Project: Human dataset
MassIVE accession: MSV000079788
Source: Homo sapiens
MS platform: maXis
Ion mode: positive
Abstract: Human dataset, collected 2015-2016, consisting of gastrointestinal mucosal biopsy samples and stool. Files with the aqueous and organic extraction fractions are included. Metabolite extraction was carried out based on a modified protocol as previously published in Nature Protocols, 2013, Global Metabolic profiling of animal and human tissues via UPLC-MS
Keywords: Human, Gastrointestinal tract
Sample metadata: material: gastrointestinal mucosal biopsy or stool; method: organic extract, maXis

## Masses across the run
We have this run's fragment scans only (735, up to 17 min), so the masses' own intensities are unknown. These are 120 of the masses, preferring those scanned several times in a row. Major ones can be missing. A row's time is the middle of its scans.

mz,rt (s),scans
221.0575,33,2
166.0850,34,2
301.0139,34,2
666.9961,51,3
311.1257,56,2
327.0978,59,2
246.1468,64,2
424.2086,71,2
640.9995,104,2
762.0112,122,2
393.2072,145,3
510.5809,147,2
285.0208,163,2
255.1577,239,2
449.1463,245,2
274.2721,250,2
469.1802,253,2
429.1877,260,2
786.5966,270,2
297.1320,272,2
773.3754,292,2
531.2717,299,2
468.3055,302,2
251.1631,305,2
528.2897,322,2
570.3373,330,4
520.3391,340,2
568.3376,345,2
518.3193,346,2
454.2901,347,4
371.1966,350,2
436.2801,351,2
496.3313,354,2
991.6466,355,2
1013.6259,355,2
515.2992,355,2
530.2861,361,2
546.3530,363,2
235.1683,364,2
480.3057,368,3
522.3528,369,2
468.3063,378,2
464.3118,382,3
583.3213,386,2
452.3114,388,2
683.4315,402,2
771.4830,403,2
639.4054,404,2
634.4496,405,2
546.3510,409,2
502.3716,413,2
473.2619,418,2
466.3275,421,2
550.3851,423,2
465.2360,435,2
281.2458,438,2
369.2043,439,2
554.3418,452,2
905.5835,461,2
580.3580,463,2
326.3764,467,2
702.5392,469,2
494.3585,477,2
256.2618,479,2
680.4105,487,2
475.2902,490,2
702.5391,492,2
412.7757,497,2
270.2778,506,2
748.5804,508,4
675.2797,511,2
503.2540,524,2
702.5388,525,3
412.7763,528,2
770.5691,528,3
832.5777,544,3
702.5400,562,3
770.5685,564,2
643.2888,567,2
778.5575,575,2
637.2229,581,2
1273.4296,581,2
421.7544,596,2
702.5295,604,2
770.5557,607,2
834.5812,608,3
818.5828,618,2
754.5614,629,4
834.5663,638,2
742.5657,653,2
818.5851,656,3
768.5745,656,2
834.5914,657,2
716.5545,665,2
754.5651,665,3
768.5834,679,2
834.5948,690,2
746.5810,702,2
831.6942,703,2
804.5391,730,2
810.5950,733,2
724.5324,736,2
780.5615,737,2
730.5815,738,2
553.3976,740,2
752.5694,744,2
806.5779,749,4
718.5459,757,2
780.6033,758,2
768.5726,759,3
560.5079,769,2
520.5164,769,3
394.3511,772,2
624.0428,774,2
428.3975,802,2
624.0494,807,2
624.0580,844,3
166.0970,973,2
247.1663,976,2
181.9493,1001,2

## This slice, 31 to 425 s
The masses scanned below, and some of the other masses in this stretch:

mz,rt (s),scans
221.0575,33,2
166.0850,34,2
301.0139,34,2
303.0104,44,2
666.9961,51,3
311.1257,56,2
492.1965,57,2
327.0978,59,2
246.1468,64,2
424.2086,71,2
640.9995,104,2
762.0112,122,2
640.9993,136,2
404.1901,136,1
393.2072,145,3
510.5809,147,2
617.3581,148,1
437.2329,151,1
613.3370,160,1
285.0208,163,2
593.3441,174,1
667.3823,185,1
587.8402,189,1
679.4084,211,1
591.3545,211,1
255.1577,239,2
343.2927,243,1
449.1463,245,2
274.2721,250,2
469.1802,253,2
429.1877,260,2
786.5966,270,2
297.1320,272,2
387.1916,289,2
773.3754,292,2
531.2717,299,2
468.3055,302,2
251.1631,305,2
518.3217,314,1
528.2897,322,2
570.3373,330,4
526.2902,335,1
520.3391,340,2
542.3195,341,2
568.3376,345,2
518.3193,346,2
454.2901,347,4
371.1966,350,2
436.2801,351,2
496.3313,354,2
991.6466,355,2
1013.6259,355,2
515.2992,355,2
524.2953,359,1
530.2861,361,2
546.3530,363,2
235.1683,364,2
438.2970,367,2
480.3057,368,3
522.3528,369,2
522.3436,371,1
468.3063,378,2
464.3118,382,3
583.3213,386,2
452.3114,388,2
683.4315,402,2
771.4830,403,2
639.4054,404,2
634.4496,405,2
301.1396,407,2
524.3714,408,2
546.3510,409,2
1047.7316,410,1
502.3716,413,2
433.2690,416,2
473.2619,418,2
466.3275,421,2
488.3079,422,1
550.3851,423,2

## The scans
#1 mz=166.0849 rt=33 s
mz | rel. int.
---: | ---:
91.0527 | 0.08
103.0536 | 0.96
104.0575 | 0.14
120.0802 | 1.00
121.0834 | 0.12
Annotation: [M+H]+ of C9H11NO2: Phenylalanine, NC(Cc1ccccc1)C(=O)O. Likely class: Carboxylic acids and derivatives.
Peak assignments:
  91.0527: C7H7+ benzyl/tropylium
  103.0536: C8H7+ (loss of CH5NO2)
  120.0802: C8H10N+ phenylalanine immonium
Chance of each structure for C9H11NO2 [M+H]+:
  Phenylalanine, NC(Cc1ccccc1)C(=O)O, p=0.92
  not listed, p=0.08

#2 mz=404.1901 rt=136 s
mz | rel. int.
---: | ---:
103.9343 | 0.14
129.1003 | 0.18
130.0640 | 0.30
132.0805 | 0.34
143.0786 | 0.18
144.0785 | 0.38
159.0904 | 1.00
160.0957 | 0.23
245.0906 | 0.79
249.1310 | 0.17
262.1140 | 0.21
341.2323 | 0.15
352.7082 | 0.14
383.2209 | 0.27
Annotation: Best ion formula, uncertain: C19H26N5O5+. This scan alone may not settle the call.
Peak assignments:
  130.0640: C9H8N+
  132.0805: C9H10N+
  159.0904: C10H11N2+
  245.0906: C13H13N2O3+
  262.1140: C8H16N5O5+

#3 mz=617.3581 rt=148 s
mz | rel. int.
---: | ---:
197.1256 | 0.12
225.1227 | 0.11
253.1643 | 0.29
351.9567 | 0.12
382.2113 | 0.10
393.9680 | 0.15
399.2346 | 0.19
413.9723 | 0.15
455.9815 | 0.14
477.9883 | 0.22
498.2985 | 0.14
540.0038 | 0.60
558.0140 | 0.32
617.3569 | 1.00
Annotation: C26H49N8O9+; most likely C26H48N8O9 as [M+H]+. No structure assigned.

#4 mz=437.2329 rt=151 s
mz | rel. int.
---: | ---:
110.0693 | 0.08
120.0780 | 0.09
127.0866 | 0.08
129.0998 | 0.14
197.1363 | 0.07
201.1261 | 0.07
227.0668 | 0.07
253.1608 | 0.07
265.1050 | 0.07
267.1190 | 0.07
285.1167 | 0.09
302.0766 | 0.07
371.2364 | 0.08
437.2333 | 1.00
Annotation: Composition C18H38NaO10+; not identified further. Another ion of the same compound would help confirm this.

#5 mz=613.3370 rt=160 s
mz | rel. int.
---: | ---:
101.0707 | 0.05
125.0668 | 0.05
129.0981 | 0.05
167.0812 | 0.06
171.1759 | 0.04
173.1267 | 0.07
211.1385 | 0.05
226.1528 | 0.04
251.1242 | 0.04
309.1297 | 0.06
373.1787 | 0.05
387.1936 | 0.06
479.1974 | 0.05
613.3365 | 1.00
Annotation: Best ion formula, uncertain: C26H54NaO14+. Another ion of the same compound would help confirm this.

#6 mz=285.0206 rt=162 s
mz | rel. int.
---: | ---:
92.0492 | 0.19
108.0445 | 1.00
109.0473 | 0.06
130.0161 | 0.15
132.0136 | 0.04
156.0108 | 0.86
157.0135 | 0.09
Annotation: Sulfachloropyridazine, Nc1ccc(S(=O)(=O)Nc2ccc(Cl)nn2)cc1 or a close isomer (C10H9ClN4O2S, [M+H]+). Likely class: Benzene and substituted derivatives.
Peak assignments:
  92.0492: C6H6N+
  108.0445: C6H6NO+
  130.0161: C4H5ClN3+
  156.0108: C6H6NO2S+
Chance of each structure for C10H9ClN4O2S [M+H]+:
  Sulfachloropyridazine, Nc1ccc(S(=O)(=O)Nc2ccc(Cl)nn2)cc1, p=0.45
  Sulfaclozine, Nc1ccc(S(=O)(=O)Nc2cncc(Cl)n2)cc1, p=0.04
  not listed, p=0.51

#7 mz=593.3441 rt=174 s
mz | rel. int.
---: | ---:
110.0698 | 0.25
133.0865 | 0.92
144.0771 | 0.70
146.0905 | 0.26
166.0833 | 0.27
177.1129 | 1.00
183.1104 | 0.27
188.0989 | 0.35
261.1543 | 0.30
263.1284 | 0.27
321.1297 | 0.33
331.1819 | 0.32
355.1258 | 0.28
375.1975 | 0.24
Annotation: Low-mass fragments fit 146.0905 C5H12N3O2+. No confident formula. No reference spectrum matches.

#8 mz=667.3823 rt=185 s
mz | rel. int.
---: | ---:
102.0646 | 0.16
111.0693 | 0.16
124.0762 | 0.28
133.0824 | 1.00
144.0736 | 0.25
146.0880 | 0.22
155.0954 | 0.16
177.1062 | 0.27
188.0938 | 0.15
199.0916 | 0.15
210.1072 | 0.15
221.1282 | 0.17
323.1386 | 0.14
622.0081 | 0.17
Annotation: Low-mass fragments fit 124.0762 C7H10NO+, 102.0646 C3H8N3O+. No confident formula. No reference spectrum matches.

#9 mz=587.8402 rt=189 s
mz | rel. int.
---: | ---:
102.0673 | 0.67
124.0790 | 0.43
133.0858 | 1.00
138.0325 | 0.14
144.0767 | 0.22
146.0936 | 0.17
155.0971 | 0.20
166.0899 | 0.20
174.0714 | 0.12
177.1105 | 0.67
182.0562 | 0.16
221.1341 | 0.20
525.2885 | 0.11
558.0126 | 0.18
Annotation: No confident formula. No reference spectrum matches.

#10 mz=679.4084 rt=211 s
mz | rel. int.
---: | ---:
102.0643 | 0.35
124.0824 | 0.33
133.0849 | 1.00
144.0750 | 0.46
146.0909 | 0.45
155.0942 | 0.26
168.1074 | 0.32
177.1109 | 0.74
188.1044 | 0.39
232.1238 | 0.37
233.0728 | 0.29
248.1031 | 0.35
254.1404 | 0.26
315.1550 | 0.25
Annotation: Low-mass fragments fit 144.0750 C5H10N3O2+, 102.0643 C3H8N3O+. No confident formula. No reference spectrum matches.

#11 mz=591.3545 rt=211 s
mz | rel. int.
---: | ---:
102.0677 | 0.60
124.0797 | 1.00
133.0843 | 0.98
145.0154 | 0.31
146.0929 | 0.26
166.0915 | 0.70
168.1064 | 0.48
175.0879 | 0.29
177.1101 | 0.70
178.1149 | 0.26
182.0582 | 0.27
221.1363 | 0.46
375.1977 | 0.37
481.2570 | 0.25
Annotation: Best ion formula, uncertain: C26H55O14+. This spectrum alone may not be enough to confirm it. Much of the strong signal is not assigned to this ion.

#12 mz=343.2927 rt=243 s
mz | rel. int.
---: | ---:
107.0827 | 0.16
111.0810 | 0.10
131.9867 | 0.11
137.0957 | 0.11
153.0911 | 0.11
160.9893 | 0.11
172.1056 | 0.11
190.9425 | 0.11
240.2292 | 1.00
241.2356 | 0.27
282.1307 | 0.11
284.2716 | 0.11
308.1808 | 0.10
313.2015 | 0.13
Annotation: Best ion formula, uncertain: C19H39N2O3+.
Peak assignments:
  111.0810: C7H11O+
  137.0957: C9H13O+
  153.0911: C9H13O2+
  240.2292: C15H30NO+

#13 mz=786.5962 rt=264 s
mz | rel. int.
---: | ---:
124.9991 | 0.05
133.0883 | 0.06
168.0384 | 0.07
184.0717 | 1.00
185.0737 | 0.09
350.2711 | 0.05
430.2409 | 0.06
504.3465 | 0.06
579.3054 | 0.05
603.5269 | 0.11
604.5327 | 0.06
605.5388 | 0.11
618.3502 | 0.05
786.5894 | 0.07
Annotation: [M+H]+ of PC 36:2, C44H84NO8P (rule-based lipid annotation). Sum composition; the individual chains are not resolved.
Peak assignments:
  124.9991: C2H6O4P+
  786.5894: C44H85NO8P+ precursor

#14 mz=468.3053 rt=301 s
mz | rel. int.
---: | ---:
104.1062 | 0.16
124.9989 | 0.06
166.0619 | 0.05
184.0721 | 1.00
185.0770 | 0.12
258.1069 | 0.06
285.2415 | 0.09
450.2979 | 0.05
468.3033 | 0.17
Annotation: lysophosphatidylcholine; LPC 14:0; C22H46NO7P; [M+H]+.
Peak assignments:
  104.1062: C5H14NO+
  124.9989: C2H6O4P+
  166.0619: C5H13NO3P+
  258.1069: C8H21NO6P+
  285.2415: C17H33O3+
  450.2979: C22H45NO6P+ (loss of H2O)
  468.3033: C22H47NO7P+ precursor

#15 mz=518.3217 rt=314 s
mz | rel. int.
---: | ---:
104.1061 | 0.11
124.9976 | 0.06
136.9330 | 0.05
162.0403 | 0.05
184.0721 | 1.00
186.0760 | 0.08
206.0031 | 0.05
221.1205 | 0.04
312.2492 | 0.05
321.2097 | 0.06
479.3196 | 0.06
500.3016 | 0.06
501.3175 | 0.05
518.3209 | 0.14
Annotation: Fragments are those of a lysophosphatidylcholine. Mass fits LPC 18:3, C26H48NO7P, as [M+H]+.
Peak assignments:
  104.1061: C5H14NO+
  312.2492: C18H34NO3+
  518.3209: C26H49NO7P+ precursor

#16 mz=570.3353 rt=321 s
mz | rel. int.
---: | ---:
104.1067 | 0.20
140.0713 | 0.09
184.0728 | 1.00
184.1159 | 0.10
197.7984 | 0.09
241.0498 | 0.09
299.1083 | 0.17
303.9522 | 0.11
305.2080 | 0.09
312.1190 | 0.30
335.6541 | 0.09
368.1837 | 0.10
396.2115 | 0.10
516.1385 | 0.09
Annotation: Low-mass fragments fit 140.0713 C7H10NO2+, 104.1067 C5H14NO+. No confident formula. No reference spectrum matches.

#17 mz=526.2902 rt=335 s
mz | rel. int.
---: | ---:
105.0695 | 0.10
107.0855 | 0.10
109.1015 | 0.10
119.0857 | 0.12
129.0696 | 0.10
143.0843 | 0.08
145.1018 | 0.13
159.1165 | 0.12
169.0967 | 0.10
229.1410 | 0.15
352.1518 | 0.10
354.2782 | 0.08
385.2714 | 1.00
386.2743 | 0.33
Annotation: Lipid: LPE 22:6 (C27H44NO7P, [M+H]+).
Peak assignments:
  105.0695: C8H9+
  107.0855: C8H11+
  109.1015: C8H13+
  119.0857: C9H11+
  129.0696: C10H9+
  143.0843: C11H11+
  145.1018: C11H13+
  159.1165: C12H15+
  169.0967: C6H18O3P+
  229.1410: C12H21O4+
  352.1518: C14H27NO7P+
  385.2714: C25H37O3+

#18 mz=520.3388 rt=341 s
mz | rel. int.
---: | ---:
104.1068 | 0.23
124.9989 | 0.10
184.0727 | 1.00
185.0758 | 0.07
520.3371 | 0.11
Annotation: LPC 18:2, C26H50NO7P, [M+H]+; lysophosphatidylcholine by its class-specific fragments.
Peak assignments:
  104.1068: C5H14NO+
  124.9989: C2H6O4P+
  520.3371: C26H51NO7P+ precursor

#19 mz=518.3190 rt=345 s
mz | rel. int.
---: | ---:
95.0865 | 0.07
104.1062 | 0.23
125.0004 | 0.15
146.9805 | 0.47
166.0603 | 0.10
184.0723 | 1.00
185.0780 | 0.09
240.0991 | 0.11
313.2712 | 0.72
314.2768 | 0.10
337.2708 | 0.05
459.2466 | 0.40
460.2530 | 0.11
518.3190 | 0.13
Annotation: Composition C24H50NNaO7P+; not identified further.
Peak assignments:
  95.0865: C7H11+
  104.1062: C5H14NO+
  146.9805: C2H5NaO4P+
  313.2712: C19H37O3+
  459.2466: C21H41NaO7P+ (loss of C3H9N)
  518.3190: C24H50NNaO7P+ precursor

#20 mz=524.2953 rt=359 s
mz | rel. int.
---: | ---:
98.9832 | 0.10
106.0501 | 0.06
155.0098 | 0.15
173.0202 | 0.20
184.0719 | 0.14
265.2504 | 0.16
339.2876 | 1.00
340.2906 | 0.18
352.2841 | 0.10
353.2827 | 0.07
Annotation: Level 3: C24H46NO9P | [M+H]+ | LPS 18:1 or isomer. Belongs to lysophosphatidylserine.
Peak assignments:
  98.9832: H4O4P+
  106.0501: C3H8NO3+
  155.0098: C3H8O5P+
  173.0202: C3H10O6P+
  265.2504: C18H33O+
  339.2876: C21H39O3+
  352.2841: C21H38NO3+

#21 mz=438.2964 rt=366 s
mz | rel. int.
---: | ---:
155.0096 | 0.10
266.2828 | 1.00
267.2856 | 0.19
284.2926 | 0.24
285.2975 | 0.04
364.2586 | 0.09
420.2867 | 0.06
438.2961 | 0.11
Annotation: C21H44NO6P, [M+H]+: LPE O-16:1 or an isomer (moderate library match). The chain is known only by its carbons and double bonds. Compound class: ether lysophosphatidylethanolamine.
Peak assignments:
  155.0096: C3H8O5P+
  266.2828: C18H36N+
  284.2926: C18H38NO+
  364.2586: C18H39NO4P+ (loss of C3H6O2)
  420.2867: C21H43NO5P+ (loss of H2O)
  438.2961: C21H45NO6P+ precursor

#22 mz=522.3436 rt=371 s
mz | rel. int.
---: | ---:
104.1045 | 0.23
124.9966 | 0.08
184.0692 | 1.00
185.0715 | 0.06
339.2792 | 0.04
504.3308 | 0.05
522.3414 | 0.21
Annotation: Best ion formula, uncertain: C29H48NO7+. Another ion of the same compound would help confirm this. Much of the strong signal is not assigned to this ion.

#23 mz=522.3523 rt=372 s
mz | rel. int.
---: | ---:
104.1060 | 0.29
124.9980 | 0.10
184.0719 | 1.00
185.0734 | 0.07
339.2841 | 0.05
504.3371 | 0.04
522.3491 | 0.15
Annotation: Level 3: LPC 18:1 | C26H52NO7P | [M+H]+.
Peak assignments:
  104.1060: C5H14NO+
  124.9980: C2H6O4P+
  522.3491: C26H53NO7P+ precursor

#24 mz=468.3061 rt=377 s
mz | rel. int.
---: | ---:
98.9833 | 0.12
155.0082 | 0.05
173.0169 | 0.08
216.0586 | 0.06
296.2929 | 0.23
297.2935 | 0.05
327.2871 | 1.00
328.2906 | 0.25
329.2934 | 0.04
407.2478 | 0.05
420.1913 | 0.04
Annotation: [M+H]+ of LPE 17:0, C22H46NO7P (rule-based lipid annotation).
Peak assignments:
  98.9833: H4O4P+
  296.2929: C19H38NO+
  327.2871: C20H39O3+

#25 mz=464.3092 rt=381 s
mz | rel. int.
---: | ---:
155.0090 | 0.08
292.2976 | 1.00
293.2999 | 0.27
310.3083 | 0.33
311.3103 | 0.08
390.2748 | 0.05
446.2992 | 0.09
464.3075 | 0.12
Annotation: [M+H]+ of C23H46NO6P. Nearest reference: LPE O-18:2; the fit is partial.
Peak assignments:
  155.0090: C3H8O5P+
  292.2976: C20H38N+
  310.3083: C20H40NO+
  390.2748: C20H41NO4P+ (loss of C3H6O2)
  446.2992: C23H45NO5P+ (loss of H2O)
  464.3075: C23H47NO6P+ precursor

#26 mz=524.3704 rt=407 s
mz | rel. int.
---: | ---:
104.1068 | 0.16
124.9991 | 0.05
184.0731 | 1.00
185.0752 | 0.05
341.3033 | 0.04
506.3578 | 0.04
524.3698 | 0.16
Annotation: LPC 18:0, C26H54NO7P, [M+H]+; lysophosphatidylcholine by its class-specific fragments. The spectrum gives chain length, not branching or attachment site.
Peak assignments:
  104.1068: C5H14NO+
  124.9991: C2H6O4P+
  341.3033: C21H41O3+
  506.3578: C26H53NO6P+ (loss of H2O)
  524.3698: C26H55NO7P+ precursor

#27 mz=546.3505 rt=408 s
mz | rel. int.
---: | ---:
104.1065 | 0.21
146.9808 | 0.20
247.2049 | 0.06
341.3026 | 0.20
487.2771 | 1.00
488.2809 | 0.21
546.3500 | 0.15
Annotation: Appears at about the same time as scan 26, and the two masses fit one molecule, C26H54NO7P, as [M+H]+ there and [M+Na]+ here. C26H54NO7P, [M+Na]+: LPC 18:0 or an isomer (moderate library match). (lysophosphatidylcholine).
Peak assignments:
  104.1065: C5H14NO+
  146.9808: C2H5NaO4P+
  341.3026: C21H41O3+
  487.2771: C23H45NaO7P+ (loss of C3H9N)
  546.3500: C26H54NNaO7P+ precursor

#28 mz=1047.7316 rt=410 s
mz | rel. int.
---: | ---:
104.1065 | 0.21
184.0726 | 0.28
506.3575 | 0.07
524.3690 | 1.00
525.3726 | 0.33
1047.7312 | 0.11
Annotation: Elutes with scan 26, and the two masses fit one molecule, C26H54NO7P, as [M+H]+ there and [2M+H]+ here. That would make the ion C52H109N2O14P2+.

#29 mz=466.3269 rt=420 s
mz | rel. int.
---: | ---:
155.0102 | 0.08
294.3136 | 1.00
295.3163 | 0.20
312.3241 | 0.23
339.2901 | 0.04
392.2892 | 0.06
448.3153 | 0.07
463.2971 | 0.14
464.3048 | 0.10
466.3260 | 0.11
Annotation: C23H49NO6P+; most likely C23H48NO6P as [M+H]+. No structure assigned. Likely class: Glycerophospholipids.
Peak assignments:
  155.0102: C3H8O5P+
  294.3136: C20H40N+
  312.3241: C20H42NO+
  339.2901: C21H39O3+
  392.2892: C20H43NO4P+ (loss of C3H6O2)
  448.3153: C23H47NO5P+ (loss of H2O)
  466.3260: C23H49NO6P+ precursor
Chance of each structure for C23H48NO6P [M+H]+:
  CCCCCCCCC=CCCCCCCCCNCCOP(=O)(O)OCC(O)CO (in silico), p=0.09
  not listed, p=0.91

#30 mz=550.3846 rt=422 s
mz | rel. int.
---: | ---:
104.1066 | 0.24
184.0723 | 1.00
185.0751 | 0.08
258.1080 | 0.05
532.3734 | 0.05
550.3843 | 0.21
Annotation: [M+H]+ of LPC 20:1, C28H56NO7P (rule-based lipid annotation).
Peak assignments:
  104.1066: C5H14NO+
  258.1080: C8H21NO6P+
  532.3734: C28H55NO6P+ (loss of H2O)
  550.3843: C28H57NO7P+ precursor

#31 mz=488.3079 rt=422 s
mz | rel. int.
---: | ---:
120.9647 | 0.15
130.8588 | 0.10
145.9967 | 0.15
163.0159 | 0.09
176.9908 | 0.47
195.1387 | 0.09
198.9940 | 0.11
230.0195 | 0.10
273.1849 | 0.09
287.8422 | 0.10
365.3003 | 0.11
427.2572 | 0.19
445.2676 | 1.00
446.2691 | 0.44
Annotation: Comes out with scan 29, and together they fit one molecule, C23H48NO6P, as [M+H]+ there and [M+Na]+ here. Probably LPE O-18:1, C23H48NO6P, as [M+Na]+.
Peak assignments:
  145.9967: C2H6NNaO3P+
  176.9908: C3H7NaO5P+
  195.1387: C12H19O2+
  365.3003: C21H42NaO3+
  427.2572: C21H41NaO5P+ (loss of C2H7NO)
  445.2676: C21H43NaO6P+ (loss of C2H5N)

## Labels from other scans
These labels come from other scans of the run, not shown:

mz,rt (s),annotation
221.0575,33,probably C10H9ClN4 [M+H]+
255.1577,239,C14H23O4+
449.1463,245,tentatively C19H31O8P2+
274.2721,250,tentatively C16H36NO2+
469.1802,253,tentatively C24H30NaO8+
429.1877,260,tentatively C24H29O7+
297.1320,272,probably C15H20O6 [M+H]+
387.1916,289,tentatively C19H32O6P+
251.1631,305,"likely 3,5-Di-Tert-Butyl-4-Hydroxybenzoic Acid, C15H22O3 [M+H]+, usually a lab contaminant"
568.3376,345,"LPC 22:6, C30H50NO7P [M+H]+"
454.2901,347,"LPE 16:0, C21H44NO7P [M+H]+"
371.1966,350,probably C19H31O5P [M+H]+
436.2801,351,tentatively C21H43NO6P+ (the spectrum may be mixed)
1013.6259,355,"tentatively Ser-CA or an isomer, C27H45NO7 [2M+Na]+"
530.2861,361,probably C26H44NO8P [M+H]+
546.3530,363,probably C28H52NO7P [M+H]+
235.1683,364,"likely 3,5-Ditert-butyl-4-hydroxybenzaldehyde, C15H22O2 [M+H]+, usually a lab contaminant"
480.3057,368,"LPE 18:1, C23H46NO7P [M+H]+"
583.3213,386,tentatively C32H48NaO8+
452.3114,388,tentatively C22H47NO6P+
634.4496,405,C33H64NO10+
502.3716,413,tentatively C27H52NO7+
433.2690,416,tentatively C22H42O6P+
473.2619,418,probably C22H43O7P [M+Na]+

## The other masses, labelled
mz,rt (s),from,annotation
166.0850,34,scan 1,"Phenylalanine, C9H11NO2 [M+H]+"
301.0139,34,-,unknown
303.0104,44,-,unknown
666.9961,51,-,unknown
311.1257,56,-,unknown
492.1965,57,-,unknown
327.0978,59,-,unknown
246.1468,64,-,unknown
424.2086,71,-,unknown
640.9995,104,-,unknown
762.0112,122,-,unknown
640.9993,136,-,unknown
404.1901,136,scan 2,tentatively C19H26N5O5+
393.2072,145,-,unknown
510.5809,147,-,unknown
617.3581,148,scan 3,probably C26H48N8O9 [M+H]+
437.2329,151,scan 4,probably C18H38NaO10+
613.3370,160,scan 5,tentatively C26H54NaO14+
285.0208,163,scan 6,"Sulfachloropyridazine or an isomer, C10H9ClN4O2S [M+H]+, often an added standard"
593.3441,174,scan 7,unknown
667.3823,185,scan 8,unknown
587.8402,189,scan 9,unknown
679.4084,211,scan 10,unknown
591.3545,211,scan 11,tentatively C26H55O14+ (the spectrum may be mixed)
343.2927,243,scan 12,tentatively C19H39N2O3+
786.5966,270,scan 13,"PC 36:2, C44H84NO8P [M+H]+"
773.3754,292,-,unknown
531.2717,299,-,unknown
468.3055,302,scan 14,"LPC 14:0, C22H46NO7P [M+H]+"
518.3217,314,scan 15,"LPC 18:3, C26H48NO7P [M+H]+"
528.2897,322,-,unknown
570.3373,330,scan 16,unknown
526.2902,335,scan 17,"LPE 22:6, C27H44NO7P [M+H]+"
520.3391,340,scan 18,"LPC 18:2, C26H50NO7P [M+H]+"
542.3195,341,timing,probably [M+Na]+ of the molecule that gives 520.3391 (LPC 18:2)
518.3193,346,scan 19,C24H50NNaO7P+
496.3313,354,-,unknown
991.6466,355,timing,probably [2M+H]+ of the molecule that gives 1013.6259 (tentatively Ser-CA or an isomer)
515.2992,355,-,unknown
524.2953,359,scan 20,"tentatively LPS 18:1 or an isomer, C24H46NO9P [M+H]+"
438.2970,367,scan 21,"tentatively LPE O-16:1 or an isomer, C21H44NO6P [M+H]+"
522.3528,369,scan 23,"LPC 18:1, C26H52NO7P [M+H]+"
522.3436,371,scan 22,tentatively C29H48NO7+ (the spectrum may be mixed)
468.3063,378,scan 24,"LPE 17:0, C22H46NO7P [M+H]+"
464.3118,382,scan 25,"tentatively LPE O-18:2 or an isomer, C23H46NO6P [M+H]+"
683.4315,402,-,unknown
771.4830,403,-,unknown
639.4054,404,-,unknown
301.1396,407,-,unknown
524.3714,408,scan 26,"LPC 18:0, C26H54NO7P [M+H]+"
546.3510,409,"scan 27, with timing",probably [M+Na]+ of the molecule that gives 524.3714 (LPC 18:0)
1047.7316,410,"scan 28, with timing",probably [2M+H]+ of the molecule that gives 524.3714 (LPC 18:0)
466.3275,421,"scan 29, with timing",probably [M+H]+ of the molecule that gives 488.3079 (likely LPE O-18:1)
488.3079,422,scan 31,"likely LPE O-18:1, C23H48NO6P [M+Na]+"
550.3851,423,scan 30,"LPC 20:1, C28H56NO7P [M+H]+"

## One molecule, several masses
- At 340 s, 2 masses probably come from one molecule, LPC 18:2 (C26H50NO7P): 520.3391 [M+H]+ and 542.3195 [M+Na]+.
- At 355 s, 2 masses probably come from one molecule, tentatively Ser-CA or an isomer (C27H45NO7): 1013.6259 [2M+Na]+ and 991.6466 [2M+H]+.
- At 408 s, 3 masses probably come from one molecule, LPC 18:0 (C26H54NO7P): 524.3714 [M+H]+, 546.3510 [M+Na]+ and 1047.7316 [2M+H]+.
- At 422 s, 2 masses probably come from one molecule, likely LPE O-18:1 (C23H48NO6P): 488.3079 [M+Na]+ and 466.3275 [M+H]+.